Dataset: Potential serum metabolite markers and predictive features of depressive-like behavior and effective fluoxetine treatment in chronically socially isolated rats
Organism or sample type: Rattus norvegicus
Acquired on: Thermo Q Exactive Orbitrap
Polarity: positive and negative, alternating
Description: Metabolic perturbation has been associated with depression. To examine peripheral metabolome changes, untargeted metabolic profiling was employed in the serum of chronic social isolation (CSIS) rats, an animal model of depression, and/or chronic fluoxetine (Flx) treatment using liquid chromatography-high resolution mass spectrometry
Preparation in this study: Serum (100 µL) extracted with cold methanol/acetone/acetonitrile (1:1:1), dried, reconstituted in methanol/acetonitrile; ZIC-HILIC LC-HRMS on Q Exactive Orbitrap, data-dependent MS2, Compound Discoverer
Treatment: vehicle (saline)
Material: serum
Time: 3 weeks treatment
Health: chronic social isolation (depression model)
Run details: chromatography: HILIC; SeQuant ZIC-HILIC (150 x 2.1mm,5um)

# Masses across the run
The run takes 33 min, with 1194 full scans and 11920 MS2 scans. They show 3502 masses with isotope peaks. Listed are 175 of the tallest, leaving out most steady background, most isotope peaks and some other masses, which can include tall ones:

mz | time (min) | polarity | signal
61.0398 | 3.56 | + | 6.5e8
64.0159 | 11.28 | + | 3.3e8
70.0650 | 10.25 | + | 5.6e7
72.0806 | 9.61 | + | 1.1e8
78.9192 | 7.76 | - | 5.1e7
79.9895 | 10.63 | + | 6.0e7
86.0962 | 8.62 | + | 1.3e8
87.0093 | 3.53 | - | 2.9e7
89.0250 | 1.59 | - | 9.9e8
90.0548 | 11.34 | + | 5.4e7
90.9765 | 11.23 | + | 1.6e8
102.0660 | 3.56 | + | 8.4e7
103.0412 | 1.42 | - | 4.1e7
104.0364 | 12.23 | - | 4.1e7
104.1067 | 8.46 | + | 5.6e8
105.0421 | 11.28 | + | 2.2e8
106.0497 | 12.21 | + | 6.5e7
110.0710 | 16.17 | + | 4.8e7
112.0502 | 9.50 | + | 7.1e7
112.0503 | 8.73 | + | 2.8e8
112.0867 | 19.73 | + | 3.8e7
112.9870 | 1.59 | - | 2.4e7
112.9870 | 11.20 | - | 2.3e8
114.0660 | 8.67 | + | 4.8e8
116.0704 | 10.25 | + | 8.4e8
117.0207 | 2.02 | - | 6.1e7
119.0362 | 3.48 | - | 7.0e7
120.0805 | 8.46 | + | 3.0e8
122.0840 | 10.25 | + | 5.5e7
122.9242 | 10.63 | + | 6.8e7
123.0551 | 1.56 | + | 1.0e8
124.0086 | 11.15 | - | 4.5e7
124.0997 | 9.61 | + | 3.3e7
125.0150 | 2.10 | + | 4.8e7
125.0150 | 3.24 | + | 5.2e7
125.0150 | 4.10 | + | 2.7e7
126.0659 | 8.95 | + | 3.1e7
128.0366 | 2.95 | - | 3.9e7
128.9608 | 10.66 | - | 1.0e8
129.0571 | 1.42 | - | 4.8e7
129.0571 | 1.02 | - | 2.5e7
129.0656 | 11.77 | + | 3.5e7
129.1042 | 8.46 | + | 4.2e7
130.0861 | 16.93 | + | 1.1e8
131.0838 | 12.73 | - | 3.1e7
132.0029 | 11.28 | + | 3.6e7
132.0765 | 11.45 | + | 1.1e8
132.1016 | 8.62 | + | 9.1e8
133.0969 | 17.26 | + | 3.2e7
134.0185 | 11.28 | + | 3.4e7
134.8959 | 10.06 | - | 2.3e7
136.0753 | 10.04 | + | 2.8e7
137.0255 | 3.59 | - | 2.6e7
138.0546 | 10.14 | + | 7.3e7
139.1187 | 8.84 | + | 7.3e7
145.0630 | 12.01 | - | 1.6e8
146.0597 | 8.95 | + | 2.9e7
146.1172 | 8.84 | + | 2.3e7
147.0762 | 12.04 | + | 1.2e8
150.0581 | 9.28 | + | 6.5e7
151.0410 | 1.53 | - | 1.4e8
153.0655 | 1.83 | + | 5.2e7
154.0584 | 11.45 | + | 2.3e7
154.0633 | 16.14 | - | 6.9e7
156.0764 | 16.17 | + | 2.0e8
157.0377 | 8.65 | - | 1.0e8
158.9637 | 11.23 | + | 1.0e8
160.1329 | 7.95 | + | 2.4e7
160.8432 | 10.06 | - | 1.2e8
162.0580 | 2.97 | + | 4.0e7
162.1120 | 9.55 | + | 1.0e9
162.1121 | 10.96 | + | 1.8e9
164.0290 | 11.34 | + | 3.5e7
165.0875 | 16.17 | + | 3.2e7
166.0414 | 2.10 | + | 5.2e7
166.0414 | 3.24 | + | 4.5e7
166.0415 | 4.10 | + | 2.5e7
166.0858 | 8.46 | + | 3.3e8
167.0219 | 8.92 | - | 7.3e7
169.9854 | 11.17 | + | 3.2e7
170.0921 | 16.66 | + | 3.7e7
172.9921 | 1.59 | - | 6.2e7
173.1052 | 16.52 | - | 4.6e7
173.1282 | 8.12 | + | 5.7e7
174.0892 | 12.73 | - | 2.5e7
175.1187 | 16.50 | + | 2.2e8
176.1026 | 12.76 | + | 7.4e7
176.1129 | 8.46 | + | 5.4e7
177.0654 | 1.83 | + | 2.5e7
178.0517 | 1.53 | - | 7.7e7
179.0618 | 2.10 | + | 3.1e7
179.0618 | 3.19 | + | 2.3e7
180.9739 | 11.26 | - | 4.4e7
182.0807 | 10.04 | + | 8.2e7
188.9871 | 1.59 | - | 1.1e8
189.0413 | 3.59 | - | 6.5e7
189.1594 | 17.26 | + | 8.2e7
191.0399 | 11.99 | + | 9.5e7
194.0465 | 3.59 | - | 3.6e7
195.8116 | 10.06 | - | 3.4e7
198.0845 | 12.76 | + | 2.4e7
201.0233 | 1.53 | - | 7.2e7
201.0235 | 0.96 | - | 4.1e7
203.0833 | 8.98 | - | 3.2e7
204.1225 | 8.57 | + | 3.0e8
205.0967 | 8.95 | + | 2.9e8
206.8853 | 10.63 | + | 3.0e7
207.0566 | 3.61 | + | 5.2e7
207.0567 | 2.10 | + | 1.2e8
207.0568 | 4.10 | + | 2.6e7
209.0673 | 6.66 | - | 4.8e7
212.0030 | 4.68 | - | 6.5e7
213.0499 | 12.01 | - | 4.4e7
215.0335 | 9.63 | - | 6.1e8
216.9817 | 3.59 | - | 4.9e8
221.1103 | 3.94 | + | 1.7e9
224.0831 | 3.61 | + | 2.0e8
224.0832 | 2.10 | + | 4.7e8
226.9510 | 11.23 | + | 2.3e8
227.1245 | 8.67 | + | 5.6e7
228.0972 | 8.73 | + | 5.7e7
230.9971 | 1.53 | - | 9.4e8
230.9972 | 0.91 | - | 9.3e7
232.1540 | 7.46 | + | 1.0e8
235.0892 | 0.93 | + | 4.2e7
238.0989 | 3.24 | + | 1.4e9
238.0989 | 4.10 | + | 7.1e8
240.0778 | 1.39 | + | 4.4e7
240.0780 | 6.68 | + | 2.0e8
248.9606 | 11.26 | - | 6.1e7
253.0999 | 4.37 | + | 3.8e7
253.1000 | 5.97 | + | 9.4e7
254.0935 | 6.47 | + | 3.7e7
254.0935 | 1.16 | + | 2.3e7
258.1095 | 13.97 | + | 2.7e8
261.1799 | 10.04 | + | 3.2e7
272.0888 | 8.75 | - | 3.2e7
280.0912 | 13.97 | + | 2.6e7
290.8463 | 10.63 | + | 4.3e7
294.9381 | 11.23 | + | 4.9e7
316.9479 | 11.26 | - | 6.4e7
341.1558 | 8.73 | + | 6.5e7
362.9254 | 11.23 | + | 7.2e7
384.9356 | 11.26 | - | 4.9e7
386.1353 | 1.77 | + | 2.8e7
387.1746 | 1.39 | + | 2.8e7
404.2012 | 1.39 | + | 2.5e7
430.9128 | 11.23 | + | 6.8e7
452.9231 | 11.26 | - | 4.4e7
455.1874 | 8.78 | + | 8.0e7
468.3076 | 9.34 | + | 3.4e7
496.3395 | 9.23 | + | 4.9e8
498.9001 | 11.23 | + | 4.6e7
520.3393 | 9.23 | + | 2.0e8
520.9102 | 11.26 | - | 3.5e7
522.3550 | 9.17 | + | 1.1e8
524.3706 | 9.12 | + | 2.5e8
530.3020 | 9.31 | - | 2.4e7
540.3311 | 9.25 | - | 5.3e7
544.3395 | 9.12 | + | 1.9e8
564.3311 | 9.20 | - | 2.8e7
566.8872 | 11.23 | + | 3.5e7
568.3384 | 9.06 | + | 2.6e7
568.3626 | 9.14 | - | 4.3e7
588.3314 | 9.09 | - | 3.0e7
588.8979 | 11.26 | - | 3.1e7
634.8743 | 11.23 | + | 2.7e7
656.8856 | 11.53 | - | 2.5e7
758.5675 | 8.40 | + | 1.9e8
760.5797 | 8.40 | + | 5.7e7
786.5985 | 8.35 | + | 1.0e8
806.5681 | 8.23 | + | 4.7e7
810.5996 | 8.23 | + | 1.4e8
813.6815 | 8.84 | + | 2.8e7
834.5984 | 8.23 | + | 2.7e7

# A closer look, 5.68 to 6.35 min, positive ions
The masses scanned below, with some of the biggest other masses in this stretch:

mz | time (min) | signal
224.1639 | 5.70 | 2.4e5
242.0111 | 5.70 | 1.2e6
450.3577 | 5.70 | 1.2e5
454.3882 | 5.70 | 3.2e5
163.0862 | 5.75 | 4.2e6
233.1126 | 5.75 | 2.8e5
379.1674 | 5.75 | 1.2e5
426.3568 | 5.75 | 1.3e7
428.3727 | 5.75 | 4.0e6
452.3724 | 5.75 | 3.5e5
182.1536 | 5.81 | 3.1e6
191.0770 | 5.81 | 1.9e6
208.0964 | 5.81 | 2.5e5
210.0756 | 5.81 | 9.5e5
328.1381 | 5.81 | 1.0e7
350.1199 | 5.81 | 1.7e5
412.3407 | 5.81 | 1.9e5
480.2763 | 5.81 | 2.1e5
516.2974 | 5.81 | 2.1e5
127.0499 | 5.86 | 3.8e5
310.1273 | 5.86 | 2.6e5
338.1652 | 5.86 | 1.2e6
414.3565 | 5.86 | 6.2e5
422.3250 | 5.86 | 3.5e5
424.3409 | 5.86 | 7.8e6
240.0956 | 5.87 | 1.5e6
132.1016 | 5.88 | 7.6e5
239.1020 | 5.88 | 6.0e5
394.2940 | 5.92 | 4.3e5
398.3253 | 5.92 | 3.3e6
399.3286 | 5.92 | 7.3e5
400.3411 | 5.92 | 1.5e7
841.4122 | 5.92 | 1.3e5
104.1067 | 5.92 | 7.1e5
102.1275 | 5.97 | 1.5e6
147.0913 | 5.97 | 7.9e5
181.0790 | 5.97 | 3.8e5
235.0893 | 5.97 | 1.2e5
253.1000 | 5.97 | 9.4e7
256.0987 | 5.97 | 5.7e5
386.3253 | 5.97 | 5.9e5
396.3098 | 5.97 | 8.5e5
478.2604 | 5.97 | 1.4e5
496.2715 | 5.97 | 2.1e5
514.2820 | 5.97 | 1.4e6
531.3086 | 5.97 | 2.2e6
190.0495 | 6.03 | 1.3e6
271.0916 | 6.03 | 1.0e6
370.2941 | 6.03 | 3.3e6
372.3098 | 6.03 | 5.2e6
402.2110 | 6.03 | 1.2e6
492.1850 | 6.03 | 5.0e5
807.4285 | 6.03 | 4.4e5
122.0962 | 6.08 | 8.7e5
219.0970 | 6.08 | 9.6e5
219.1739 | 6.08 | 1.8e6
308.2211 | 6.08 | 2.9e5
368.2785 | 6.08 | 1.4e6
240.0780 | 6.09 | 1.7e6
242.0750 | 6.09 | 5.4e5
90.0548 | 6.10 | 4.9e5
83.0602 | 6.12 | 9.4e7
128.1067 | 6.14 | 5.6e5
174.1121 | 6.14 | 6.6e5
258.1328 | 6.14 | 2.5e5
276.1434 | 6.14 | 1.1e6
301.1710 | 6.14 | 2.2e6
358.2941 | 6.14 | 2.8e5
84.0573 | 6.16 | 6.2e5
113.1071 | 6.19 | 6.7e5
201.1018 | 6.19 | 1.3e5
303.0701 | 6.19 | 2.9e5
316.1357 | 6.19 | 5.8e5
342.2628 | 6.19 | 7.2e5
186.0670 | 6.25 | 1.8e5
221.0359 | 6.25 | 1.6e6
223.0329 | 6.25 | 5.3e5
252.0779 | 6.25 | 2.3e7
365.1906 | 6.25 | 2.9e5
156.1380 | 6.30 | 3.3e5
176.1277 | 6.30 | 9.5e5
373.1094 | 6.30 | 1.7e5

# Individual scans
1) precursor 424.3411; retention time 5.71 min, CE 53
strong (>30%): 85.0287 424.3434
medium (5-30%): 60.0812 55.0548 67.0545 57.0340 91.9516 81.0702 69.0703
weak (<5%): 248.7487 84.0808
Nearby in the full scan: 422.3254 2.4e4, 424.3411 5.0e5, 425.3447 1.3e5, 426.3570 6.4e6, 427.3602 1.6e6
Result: Composition C25H46NO4+; not identified further. Likely class: Fatty Acyls.
Fragment ions: 55.0548 = C4H7+ | 57.0340 = C3H5O+ | 60.0812 = C3H10N+ | 67.0545 = C5H7+ | 69.0703 = C5H9+ | 81.0702 = C6H9+ | 84.0808 = C5H10N+ | 85.0287 = C4H5O2+ | 424.3434 = C25H46NO4+ precursor

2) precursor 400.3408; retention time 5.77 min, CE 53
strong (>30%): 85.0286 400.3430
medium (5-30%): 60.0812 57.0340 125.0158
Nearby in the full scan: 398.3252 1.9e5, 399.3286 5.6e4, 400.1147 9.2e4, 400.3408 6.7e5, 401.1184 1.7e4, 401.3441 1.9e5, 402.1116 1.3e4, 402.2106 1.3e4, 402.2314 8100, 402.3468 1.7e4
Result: Composition C23H46NO4+; not identified further. Likely class: Fatty Acyls.
Fragment ions: 57.0340 = C3H5O+ | 60.0812 = C3H10N+ | 85.0286 = C4H5O2+ | 400.3430 = C23H46NO4+ precursor

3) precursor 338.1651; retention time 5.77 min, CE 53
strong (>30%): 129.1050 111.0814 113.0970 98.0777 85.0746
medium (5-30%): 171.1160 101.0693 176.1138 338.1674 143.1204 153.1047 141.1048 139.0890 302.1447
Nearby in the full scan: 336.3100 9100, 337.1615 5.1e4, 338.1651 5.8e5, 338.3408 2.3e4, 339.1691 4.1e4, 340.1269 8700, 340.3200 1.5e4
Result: Mass differences fit 2 H2O to 302.1447, C6H10O5 to 176.1138.

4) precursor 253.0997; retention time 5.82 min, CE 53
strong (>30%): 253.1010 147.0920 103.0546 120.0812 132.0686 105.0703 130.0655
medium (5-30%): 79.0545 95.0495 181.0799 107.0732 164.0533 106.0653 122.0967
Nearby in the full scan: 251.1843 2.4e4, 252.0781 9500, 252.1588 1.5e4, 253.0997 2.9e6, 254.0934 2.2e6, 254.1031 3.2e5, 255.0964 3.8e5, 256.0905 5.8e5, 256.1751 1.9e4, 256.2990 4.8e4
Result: C12H17N2O2S+; most likely C12H16N2O2S as [M+H]+. No structure assigned. Likely class: Benzene and substituted derivatives.
Fragment ions: 79.0545 = C6H7+ loss of C6H10N2O2S | 95.0495 = C6H7O+ loss of C6H10N2OS | 103.0546 = C8H7+ loss of C4H10N2O2S | 105.0703 = C8H9+ loss of C4H8N2O2S | 106.0653 = C7H8N+ loss of C5H9NO2S | 107.0732 = C7H9N+• | 120.0812 = C8H10N+ loss of C4H7NO2S | 122.0967 = C8H12N+ loss of C4H5NO2S | 130.0655 = C9H8N+ loss of C3H9NO2S | 132.0686 = C8H8N2+• | 147.0920 = C9H11N2+ loss of C3H6O2S | 164.0533 = C9H10NS+ loss of C3H7NO2 | 181.0799 = C9H13N2S+ loss of C3H4O2 | 253.1010 = C12H17N2O2S+ precursor

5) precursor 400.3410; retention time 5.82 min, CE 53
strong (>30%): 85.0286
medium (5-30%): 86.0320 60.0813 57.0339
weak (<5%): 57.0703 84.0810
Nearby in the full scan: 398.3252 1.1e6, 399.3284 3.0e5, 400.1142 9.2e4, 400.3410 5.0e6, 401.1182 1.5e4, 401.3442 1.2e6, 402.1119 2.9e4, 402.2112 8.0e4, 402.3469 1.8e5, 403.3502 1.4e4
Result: Composition C23H46NO4+; not identified further. Likely class: Fatty Acyls.
Fragment ions: 57.0339 = C3H5O+ | 57.0703 = C4H9+ | 60.0813 = C3H10N+ | 84.0810 = C5H10N+ | 85.0286 = C4H5O2+

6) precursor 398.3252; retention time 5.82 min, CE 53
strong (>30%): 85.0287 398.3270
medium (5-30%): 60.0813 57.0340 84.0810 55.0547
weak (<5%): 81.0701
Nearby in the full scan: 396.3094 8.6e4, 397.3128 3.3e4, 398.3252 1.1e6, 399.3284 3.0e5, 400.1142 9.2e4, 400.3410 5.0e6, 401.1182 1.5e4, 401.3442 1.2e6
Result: Composition C23H44NO4+; not identified further. Likely class: Fatty Acyls.
Fragment ions: 55.0547 = C4H7+ | 57.0340 = C3H5O+ | 60.0813 = C3H10N+ | 81.0701 = C6H9+ | 84.0810 = C5H10N+ | 85.0287 = C4H5O2+ | 398.3270 = C23H44NO4+ precursor

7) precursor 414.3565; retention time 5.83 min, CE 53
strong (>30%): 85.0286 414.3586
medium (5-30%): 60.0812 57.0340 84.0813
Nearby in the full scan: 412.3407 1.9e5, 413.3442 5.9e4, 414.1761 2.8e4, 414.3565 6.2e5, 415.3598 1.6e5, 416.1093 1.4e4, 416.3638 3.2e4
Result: Composition C24H48NO4+; not identified further. Likely class: Fatty Acyls.
Fragment ions: 57.0340 = C3H5O+ | 60.0812 = C3H10N+ | 84.0813 = C5H10N+ | 85.0286 = C4H5O2+ | 414.3586 = C24H48NO4+ precursor

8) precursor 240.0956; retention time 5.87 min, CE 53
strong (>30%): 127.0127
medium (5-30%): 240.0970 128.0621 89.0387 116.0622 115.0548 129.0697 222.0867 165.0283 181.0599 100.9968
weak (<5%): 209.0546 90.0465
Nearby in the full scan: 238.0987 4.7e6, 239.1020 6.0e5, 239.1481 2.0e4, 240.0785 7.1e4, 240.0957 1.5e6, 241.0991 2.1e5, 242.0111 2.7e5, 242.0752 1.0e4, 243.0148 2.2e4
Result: Composition C13H17ClNO+; not identified further. What was isolated is the M+2 isotope of that ion.

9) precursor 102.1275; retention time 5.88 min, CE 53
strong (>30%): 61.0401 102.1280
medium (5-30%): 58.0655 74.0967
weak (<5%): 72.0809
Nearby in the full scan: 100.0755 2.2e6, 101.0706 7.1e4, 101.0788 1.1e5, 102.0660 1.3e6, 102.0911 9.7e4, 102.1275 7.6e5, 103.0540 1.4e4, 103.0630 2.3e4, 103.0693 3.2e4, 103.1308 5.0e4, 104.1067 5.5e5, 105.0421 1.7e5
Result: C6H16N+; most likely C6H15N as [M+H]+. No structure assigned. Much of the strong signal is not assigned to this ion. The spectrum may be mixed.

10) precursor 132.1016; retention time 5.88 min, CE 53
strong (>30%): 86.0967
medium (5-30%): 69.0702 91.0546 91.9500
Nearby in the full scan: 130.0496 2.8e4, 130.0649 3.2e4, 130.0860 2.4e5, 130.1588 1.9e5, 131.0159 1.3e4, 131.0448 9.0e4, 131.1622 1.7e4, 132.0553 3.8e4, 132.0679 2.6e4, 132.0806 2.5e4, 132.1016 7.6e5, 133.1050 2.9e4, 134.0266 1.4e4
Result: C6H14NO2+; most likely C6H13NO2 as [M+H]+. No structure assigned. Likely class: Carboxylic acids and derivatives.
Fragment ions: 69.0702 = C5H9+ loss of CH5NO2 | 86.0967 = C5H12N+ loss of CH2O2
Structure candidates for C6H13NO2 [M+H]+, most likely first: 0.09 Leucine, CC(C)CC(N)C(=O)O | 0.05 Isoleucine, CCC(C)C(N)C(=O)O | 0.04 Norleucine, CCCCC(N)C(=O)O | 0.82 other

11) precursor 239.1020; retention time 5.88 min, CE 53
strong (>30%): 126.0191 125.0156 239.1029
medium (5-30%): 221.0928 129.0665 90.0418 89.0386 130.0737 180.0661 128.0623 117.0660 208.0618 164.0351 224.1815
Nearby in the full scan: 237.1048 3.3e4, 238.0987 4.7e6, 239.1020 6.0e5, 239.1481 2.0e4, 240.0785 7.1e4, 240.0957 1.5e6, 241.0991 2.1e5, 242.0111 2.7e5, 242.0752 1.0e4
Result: Composition C13H17ClNO+; not identified further. What was isolated is the M+1 isotope of that ion.

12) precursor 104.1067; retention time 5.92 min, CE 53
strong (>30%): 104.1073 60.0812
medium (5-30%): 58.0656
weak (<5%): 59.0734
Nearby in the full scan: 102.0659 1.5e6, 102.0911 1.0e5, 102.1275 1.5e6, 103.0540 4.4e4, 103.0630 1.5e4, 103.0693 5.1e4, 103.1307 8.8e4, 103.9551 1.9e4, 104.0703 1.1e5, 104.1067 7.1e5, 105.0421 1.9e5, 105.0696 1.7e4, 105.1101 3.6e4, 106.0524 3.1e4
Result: Tentatively Choline, C[N+](C)(C)CCO or a related isomer (C5H14NO, [M]+). Likely class: Organonitrogen compounds.
Fragment ions: 58.0656 = C3H8N+ loss of C2H6O | 60.0812 = C3H10N+ loss of C2H4O | 104.1073 = C5H14NO+ precursor
Structure candidates for C5H14NO [M]+, most likely first: 0.47 Choline, C[N+](C)(C)CCO | 0.53 other

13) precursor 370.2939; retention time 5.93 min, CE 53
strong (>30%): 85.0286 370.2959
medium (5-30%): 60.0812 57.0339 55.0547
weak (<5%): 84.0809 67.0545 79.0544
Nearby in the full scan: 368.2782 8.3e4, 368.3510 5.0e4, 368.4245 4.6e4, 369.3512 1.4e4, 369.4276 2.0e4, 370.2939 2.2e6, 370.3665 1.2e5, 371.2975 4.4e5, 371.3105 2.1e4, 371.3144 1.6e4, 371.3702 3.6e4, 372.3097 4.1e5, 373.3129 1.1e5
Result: C21H40NO4+; most likely C21H40NO4 as [M]+. No structure assigned. Likely class: Fatty Acyls.
Fragment ions: 55.0547 = C4H7+ | 57.0339 = C3H5O+ | 60.0812 = C3H10N+ | 67.0545 = C5H7+ | 79.0544 = C6H7+ | 84.0809 = C5H10N+ | 85.0286 = C4H5O2+ | 370.2959 = C21H40NO4+ precursor

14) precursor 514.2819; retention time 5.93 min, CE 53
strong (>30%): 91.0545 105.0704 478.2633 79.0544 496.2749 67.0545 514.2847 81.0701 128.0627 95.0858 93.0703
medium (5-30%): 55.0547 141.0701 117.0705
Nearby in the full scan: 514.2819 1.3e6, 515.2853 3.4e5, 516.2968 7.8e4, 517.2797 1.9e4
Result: The ion is best explained as C26H44NO7S+.
Fragment ions: 55.0547 = C4H7+ | 67.0545 = C5H7+ | 79.0544 = C6H7+ | 81.0701 = C6H9+ | 91.0545 = C7H7+ | 93.0703 = C7H9+ | 95.0858 = C7H11+ | 105.0704 = C8H9+ | 117.0705 = C9H9+ | 128.0627 = C10H8+• | 141.0701 = C11H9+ | 478.2633 = C26H40NO5S+ loss of 2 H2O | 496.2749 = C26H42NO6S+ loss of H2O | 514.2847 = C26H44NO7S+ precursor

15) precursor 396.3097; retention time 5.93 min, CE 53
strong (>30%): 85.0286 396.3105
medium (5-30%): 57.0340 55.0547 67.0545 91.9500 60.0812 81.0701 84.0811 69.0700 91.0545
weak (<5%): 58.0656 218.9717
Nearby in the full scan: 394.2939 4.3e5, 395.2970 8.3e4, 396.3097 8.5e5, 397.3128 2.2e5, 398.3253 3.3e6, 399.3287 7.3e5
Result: Composition C23H42NO4+; not identified further. Likely class: Fatty Acyls.
Fragment ions: 55.0547 = C4H7+ | 57.0340 = C3H5O+ | 58.0656 = C3H8N+ | 60.0812 = C3H10N+ | 67.0545 = C5H7+ | 69.0700 = C5H9+ | 81.0701 = C6H9+ | 84.0811 = C5H10N+ | 85.0286 = C4H5O2+ | 91.0545 = C7H7+ | 396.3105 = C23H42NO4+ precursor

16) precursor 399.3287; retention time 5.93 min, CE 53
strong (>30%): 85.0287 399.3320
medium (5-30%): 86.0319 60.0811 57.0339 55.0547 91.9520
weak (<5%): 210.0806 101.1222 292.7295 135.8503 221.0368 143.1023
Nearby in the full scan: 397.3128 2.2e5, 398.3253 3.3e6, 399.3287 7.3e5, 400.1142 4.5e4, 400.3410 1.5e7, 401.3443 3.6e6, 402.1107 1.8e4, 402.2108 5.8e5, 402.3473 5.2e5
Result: Ion formula probably C23H44NO4+. What was isolated is the M+1 isotope of that ion.

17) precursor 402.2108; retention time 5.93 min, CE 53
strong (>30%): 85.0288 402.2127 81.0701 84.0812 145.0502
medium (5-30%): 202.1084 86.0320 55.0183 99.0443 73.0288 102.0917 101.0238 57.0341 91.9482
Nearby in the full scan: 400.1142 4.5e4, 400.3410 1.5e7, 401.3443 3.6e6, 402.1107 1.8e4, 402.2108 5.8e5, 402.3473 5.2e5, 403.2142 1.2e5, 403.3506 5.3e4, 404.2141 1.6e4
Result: Tentative formulas, best first: C19H32NO8+, score 0.79. Assuming C19H32NO8+: peaks explained: 202.1084 C9H16NO4+, 145.0502 C6H9O4+, 101.0238 C4H5O3+, 99.0443 C5H7O2+, 85.0288 C4H5O2+, 81.0701 C6H9+, 73.0288 C3H5O2+, 57.0341 C3H5O+, 55.0183 C3H3O+.

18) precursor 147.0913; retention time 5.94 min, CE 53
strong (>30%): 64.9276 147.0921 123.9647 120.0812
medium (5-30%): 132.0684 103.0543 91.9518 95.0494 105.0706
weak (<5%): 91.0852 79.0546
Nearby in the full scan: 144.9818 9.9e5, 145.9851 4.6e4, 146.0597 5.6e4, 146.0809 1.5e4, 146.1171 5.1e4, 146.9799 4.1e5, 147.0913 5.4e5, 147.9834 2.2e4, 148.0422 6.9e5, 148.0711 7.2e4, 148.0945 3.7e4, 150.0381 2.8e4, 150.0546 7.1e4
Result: Appears at about the same time as scan 4, whose fragments include this mass, so it may be a piece broken off in the ion source. Going by this scan only: Ion formula probably C9H11N2+.

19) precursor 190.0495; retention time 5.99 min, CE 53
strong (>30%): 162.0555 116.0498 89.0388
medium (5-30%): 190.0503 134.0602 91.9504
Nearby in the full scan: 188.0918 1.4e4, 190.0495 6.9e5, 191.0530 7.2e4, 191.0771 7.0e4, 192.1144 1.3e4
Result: [M+H]+ of C10H7NO3, probably Kynurenic acid, O=C(O)c1cc(=O)c2ccccc2[nH]1.
Fragment ions: 89.0388 = C7H5+ loss of C3H3NO3 | 116.0498 = C8H6N+ loss of C2H2O3 | 134.0602 = C8H8NO+ loss of C2O2 | 162.0555 = C9H8NO2+ loss of CO | 190.0503 = C10H8NO3+ precursor
Structure candidates for C10H7NO3 [M+H]+, most likely first: 0.81 Kynurenic acid, O=C(O)c1cc(=O)c2ccccc2[nH]1 | 0.03 8-hydroxy-2-quinolinecarboxylic acid, O=C(O)c1ccc2cccc(O)c2n1 | 0.16 other

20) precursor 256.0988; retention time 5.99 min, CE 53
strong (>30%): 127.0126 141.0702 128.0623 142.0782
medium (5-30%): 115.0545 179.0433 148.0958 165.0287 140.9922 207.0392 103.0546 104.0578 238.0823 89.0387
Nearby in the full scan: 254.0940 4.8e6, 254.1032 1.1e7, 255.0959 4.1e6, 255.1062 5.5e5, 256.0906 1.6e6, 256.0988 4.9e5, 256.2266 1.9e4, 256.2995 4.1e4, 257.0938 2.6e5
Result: Unassigned. The spectrum may be mixed.

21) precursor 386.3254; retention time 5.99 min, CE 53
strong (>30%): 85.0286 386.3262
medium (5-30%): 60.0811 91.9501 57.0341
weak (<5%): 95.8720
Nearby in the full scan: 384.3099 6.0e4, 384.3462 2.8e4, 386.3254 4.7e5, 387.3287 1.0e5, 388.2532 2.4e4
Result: Composition C22H44NO4+; not identified further. Likely class: Fatty Acyls.
Fragment ions: 57.0341 = C3H5O+ | 60.0811 = C3H10N+ | 85.0286 = C4H5O2+ | 386.3262 = C22H44NO4+ precursor

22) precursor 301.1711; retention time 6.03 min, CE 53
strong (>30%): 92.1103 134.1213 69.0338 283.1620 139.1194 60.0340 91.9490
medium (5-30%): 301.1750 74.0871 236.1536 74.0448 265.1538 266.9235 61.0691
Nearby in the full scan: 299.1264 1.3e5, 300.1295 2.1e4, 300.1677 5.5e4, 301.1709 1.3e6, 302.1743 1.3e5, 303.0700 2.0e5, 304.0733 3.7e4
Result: Mass differences fit H2O to 283.1620, C6H10O5 to 139.1194.

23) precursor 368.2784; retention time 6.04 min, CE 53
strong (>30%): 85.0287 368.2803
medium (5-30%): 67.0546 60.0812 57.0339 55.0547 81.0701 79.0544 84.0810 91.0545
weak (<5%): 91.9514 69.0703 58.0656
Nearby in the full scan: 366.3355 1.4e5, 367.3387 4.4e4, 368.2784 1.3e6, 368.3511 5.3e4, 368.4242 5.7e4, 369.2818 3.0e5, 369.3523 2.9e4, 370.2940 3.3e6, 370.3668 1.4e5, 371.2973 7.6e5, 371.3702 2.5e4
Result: Composition C21H38NO4+; not identified further. Likely class: Fatty Acyls.
Fragment ions: 55.0547 = C4H7+ | 57.0339 = C3H5O+ | 58.0656 = C3H8N+ | 60.0812 = C3H10N+ | 67.0546 = C5H7+ | 69.0703 = C5H9+ | 79.0544 = C6H7+ | 81.0701 = C6H9+ | 84.0810 = C5H10N+ | 85.0287 = C4H5O2+ | 91.0545 = C7H7+ | 368.2803 = C21H38NO4+ precursor

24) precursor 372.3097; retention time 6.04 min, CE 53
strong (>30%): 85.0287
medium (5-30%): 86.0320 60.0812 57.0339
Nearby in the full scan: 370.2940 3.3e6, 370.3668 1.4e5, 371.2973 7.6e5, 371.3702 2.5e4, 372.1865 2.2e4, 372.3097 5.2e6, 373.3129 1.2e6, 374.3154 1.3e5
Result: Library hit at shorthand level: CAR 14:0 | C21H41NO4 | [M+H]+. Compound class: acylcarnitine.
Fragment ions: 57.0339 = C3H5O+ | 60.0812 = C3H10N+ | 85.0287 = C4H5O2+

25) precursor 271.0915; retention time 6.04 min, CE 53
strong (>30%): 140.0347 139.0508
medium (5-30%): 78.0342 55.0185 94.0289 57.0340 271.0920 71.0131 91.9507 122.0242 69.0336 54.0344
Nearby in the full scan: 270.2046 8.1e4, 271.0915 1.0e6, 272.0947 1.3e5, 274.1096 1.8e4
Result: C11H15N2O6+; most likely C11H14N2O6 as [M+H]+. No structure assigned.
Fragment ions: 54.0344 = C3H4N+ | 55.0185 = C3H3O+ | 57.0340 = C3H5O+ | 69.0336 = C4H5O+ | 71.0131 = C3H3O2+ | 78.0342 = C5H4N+ loss of C6H11NO6 | 94.0289 = C5H4NO+ loss of C6H11NO5 | 122.0242 = C6H4NO2+ loss of C5H11NO4 | 139.0508 = C6H7N2O2+ loss of C5H8O4 | 140.0347 = C6H6NO3+ loss of C5H9NO3 | 271.0920 = C11H15N2O6+ precursor
Structure candidates for C11H14N2O6 [M+H]+, most likely first: 0.13 1 Beta-ribofuranosylpyridin-4-one 3-carboxamide, NC(=O)c1cn(C2OC(CO)C(O)C2O)ccc1=O | 0.06 NC(=O)c1cccn(C2OC(CO)C(O)C2O)c1=O | 0.81 other

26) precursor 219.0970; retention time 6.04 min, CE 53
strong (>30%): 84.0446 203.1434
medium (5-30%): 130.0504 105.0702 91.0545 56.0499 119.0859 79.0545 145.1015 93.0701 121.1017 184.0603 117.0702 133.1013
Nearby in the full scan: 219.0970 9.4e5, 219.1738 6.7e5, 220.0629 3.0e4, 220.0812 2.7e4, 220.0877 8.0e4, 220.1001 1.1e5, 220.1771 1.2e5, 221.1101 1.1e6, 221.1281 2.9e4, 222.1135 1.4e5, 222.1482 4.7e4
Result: C8H15N2O5+; most likely C8H14N2O5 as [M+H]+. No structure assigned. Likely class: Carboxylic acids and derivatives.
Fragment ions: 56.0499 = C3H6N+ loss of C5H9NO5 | 79.0545 = C6H7+ loss of C2H8N2O5 | 84.0446 = C4H6NO+ loss of C4H9NO4 | 91.0545 = C7H7+ | 93.0701 = C7H9+ loss of CH6N2O5 | 130.0504 = C5H8NO3+ loss of C3H7NO2 | 184.0603 = C8H10NO4+ loss of H2O + NH3

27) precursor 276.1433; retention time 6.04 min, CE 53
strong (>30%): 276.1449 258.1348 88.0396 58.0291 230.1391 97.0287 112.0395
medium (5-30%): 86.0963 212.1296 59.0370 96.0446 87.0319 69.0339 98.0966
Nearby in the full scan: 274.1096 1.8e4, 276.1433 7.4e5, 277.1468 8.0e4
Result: Composition C12H22NO6+; not identified further.
Fragment ions: 58.0291 = C2H4NO+ | 69.0339 = C4H5O+ | 86.0963 = C5H12N+ loss of C7H10O6 | 88.0396 = C3H6NO2+ loss of C9H16O4 | 96.0446 = C5H6NO+ loss of C7H16O5 | 97.0287 = C5H5O2+ loss of C7H17NO4 | 98.0966 = C6H12N+ loss of C6H10O6 | 112.0395 = C5H6NO2+ loss of C7H16O4 | 212.1296 = C11H18NO3+ loss of CH2O2 + H2O | 230.1391 = C11H20NO4+ loss of CH2O2 | 258.1348 = C12H20NO5+ loss of H2O | 276.1449 = C12H22NO6+ precursor
Structure candidates for C12H23NO7 [M+H-H2O]+, most likely first: 0.13 CC(C)CC(NC(C=O)C(O)C(O)C(O)CO)C(=O)O | 0.87 other

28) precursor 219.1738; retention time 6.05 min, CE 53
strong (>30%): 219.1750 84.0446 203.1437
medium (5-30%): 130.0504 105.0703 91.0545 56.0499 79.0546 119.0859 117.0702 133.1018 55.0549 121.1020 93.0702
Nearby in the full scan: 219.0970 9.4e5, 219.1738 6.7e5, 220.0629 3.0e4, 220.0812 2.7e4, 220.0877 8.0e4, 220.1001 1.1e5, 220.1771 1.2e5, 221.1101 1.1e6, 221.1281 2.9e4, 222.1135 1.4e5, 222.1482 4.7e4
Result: Composition C15H23O+; not identified further. The spectrum may be mixed.

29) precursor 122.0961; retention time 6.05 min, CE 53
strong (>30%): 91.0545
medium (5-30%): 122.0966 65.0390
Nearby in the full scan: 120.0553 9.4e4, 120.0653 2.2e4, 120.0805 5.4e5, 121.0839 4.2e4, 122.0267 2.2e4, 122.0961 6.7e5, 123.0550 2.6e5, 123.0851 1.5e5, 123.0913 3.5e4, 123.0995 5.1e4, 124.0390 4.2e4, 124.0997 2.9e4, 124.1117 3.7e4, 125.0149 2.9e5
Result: Composition C8H12N+; not identified further. Likely class: Benzene and substituted derivatives.
Fragment ions: 65.0390 = C5H5+ loss of C3H7N | 91.0545 = C7H7+ loss of CH5N | 122.0966 = C8H12N+ precursor

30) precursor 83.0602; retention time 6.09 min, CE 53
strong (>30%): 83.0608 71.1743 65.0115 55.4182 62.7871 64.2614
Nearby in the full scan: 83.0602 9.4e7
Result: Composition C4H7N2+; not identified further. A better scan would help confirm this. Much of the strong signal is not assigned to this ion.

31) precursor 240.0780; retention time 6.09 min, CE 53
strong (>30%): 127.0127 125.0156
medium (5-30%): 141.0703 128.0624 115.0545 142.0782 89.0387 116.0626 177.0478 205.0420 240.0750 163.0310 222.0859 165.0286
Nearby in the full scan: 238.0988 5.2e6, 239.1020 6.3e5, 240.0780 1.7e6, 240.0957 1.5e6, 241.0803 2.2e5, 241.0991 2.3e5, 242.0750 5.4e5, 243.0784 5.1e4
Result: Composition C12H15ClNO2+; not identified further.
Fragment ions: 89.0387 = C7H5+ loss of C5H10ClNO2 | 115.0545 = C9H7+ loss of C3H8ClNO2 | 116.0626 = C9H8+• | 125.0156 = C7H6Cl+ loss of C5H9NO2 | 128.0624 = C10H8+• | 141.0703 = C11H9+ | 142.0782 = C11H10+• | 163.0310 = C10H8Cl+ loss of C2H7NO2 | 177.0478 = C11H10Cl+ loss of CH5NO2 | 205.0420 = C12H10ClO+ loss of H2O + NH3

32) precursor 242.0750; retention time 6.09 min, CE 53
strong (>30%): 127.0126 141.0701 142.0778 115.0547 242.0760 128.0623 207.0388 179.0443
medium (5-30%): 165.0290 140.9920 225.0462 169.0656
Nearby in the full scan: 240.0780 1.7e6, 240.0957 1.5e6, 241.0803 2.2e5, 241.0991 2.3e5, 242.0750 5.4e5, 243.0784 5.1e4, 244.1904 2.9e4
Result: C12H15ClNO2+; most likely C12H14ClNO2 as [M+H]+. No structure assigned. What was isolated is the M+2 isotope of that ion.

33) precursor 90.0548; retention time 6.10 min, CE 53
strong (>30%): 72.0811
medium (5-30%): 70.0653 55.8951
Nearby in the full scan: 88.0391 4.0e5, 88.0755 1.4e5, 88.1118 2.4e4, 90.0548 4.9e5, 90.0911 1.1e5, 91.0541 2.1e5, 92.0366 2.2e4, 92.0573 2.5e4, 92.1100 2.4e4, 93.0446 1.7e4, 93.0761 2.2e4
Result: Composition C3H8NO2+; not identified further. Much of the strong signal is not assigned to this ion.

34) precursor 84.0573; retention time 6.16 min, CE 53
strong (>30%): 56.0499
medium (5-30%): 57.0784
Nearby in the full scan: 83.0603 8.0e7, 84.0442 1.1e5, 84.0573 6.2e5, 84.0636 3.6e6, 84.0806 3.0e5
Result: Composition C3H6N3+; not identified further. The spectrum may be mixed.

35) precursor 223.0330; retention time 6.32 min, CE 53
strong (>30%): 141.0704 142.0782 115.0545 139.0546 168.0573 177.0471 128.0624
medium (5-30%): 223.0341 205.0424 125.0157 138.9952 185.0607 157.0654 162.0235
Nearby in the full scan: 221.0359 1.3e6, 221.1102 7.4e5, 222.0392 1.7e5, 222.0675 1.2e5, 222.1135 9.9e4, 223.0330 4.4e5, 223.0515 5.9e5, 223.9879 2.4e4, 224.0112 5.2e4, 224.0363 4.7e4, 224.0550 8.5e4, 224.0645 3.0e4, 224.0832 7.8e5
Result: C12H10ClO2+; most likely C12H9ClO2 as [M+H]+. No structure assigned. What was isolated is the M+2 isotope of that ion. The spectrum may be mixed.

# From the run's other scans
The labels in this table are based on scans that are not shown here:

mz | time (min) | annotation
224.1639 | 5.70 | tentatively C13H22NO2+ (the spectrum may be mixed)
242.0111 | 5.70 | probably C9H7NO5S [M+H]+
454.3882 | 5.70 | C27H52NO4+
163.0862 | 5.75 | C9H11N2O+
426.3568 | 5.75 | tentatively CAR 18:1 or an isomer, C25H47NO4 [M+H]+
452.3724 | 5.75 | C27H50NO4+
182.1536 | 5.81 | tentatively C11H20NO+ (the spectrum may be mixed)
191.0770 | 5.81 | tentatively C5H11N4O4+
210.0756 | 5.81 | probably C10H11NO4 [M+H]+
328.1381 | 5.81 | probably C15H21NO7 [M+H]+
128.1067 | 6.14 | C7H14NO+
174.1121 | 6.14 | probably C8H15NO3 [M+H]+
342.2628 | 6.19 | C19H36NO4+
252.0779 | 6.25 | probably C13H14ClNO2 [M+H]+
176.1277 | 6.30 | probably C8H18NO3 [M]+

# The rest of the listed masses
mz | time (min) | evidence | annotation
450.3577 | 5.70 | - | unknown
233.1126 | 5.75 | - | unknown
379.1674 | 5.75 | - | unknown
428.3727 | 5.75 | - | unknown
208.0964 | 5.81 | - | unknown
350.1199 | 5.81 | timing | probably [M+Na]+ of the molecule that gives 328.1381 (C15H21NO7)
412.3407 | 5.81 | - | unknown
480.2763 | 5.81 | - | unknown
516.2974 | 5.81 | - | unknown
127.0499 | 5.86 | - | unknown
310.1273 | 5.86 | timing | probably [M+H-H2O]+ of the molecule that gives 328.1381 (C15H21NO7)
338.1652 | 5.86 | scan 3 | unknown
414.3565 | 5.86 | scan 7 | C24H48NO4+
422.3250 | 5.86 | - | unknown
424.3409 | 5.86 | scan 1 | C25H46NO4+
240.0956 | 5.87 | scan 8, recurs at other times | perhaps an isotope peak of C13H17ClNO+ (perhaps background, or a peak's tail)
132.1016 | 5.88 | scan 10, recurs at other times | probably C6H13NO2 [M+H]+ (perhaps background, or a peak's tail)
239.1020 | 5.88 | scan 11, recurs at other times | perhaps an isotope peak of C13H17ClNO+ (perhaps background, or a peak's tail)
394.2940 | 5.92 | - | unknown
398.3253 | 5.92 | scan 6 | C23H44NO4+
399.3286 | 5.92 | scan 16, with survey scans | probably an isotope peak of 398.3253
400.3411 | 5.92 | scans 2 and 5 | C23H46NO4+
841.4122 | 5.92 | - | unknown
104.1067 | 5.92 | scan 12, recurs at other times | tentatively Choline or an isomer, C5H14NO [M]+ (perhaps background, or a peak's tail)
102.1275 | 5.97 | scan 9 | probably C6H15N [M+H]+ (the spectrum may be mixed)
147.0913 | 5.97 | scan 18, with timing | C9H11N2+, probably an in-source fragment of the molecule that gives 253.1000 (C12H16N2O2S)
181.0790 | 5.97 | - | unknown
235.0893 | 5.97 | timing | probably [M+H-H2O]+ of the molecule that gives 253.1000 (C12H16N2O2S)
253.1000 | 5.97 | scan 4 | probably C12H16N2O2S [M+H]+
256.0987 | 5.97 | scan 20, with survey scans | probably an isotope peak of 253.1000
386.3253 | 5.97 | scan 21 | C22H44NO4+
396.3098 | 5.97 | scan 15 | C23H42NO4+
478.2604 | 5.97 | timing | probably [M+H-2H2O]+ of the molecule that gives 514.2820 (C26H43NO7S)
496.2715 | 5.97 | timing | probably [M+H-H2O]+ of the molecule that gives 514.2820 (C26H43NO7S)
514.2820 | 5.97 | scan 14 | C26H44NO7S+, which with 531.3086, 496.2715 and 478.2604 fits [M+H]+ of C26H43NO7S
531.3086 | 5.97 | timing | probably [M+NH4]+ of the molecule that gives 514.2820 (C26H43NO7S)
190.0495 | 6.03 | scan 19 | likely Kynurenic acid, C10H7NO3 [M+H]+
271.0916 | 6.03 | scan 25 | probably C11H14N2O6 [M+H]+
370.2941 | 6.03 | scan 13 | probably C21H40NO4 [M]+
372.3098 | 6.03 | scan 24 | putatively CAR 14:0, C21H41NO4 [M+H]+
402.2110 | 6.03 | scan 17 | unknown
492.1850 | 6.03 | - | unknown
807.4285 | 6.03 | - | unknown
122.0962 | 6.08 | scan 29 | C8H12N+
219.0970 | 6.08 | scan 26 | probably C8H14N2O5 [M+H]+
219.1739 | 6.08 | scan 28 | probably C15H23O+ (the spectrum may be mixed)
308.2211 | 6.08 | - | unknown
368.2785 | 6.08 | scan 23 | C21H38NO4+
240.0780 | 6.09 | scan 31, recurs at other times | C12H15ClNO2+ (perhaps background, or a peak's tail)
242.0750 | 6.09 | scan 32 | perhaps an isotope peak of C12H15ClNO2+
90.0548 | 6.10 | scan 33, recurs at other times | probably C3H8NO2+ (the spectrum may be mixed) (perhaps background, or a peak's tail)
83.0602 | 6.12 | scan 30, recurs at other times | probably C4H7N2+ (the spectrum may be mixed) (perhaps background, or a peak's tail)
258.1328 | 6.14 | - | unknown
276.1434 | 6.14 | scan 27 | C12H22NO6+
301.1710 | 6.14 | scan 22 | unknown
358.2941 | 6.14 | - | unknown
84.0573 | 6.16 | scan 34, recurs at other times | probably C3H6N3+ (the spectrum may be mixed) (perhaps background, or a peak's tail)
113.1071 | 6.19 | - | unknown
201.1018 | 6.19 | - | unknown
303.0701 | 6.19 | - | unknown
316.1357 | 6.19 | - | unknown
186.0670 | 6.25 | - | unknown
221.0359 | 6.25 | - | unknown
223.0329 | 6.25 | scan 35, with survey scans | probably an isotope peak of 221.0359
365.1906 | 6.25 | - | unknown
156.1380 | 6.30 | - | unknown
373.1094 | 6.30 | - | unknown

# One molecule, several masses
- At 5.81 min, 3 masses probably come from one molecule, C15H21NO7: 328.1381 [M+H]+, 350.1199 [M+Na]+ and 310.1273 [M+H-H2O]+.
- At 5.97 min, 3 masses probably come from one molecule, C12H16N2O2S: 253.1000 [M+H]+, 235.0893 [M+H-H2O]+ and 147.0913 fragment.
- At 5.97 min, 4 masses probably come from one molecule, C26H43NO7S: 514.2820 [M+H]+, 531.3086 [M+NH4]+, 496.2715 [M+H-H2O]+ and 478.2604 [M+H-2H2O]+.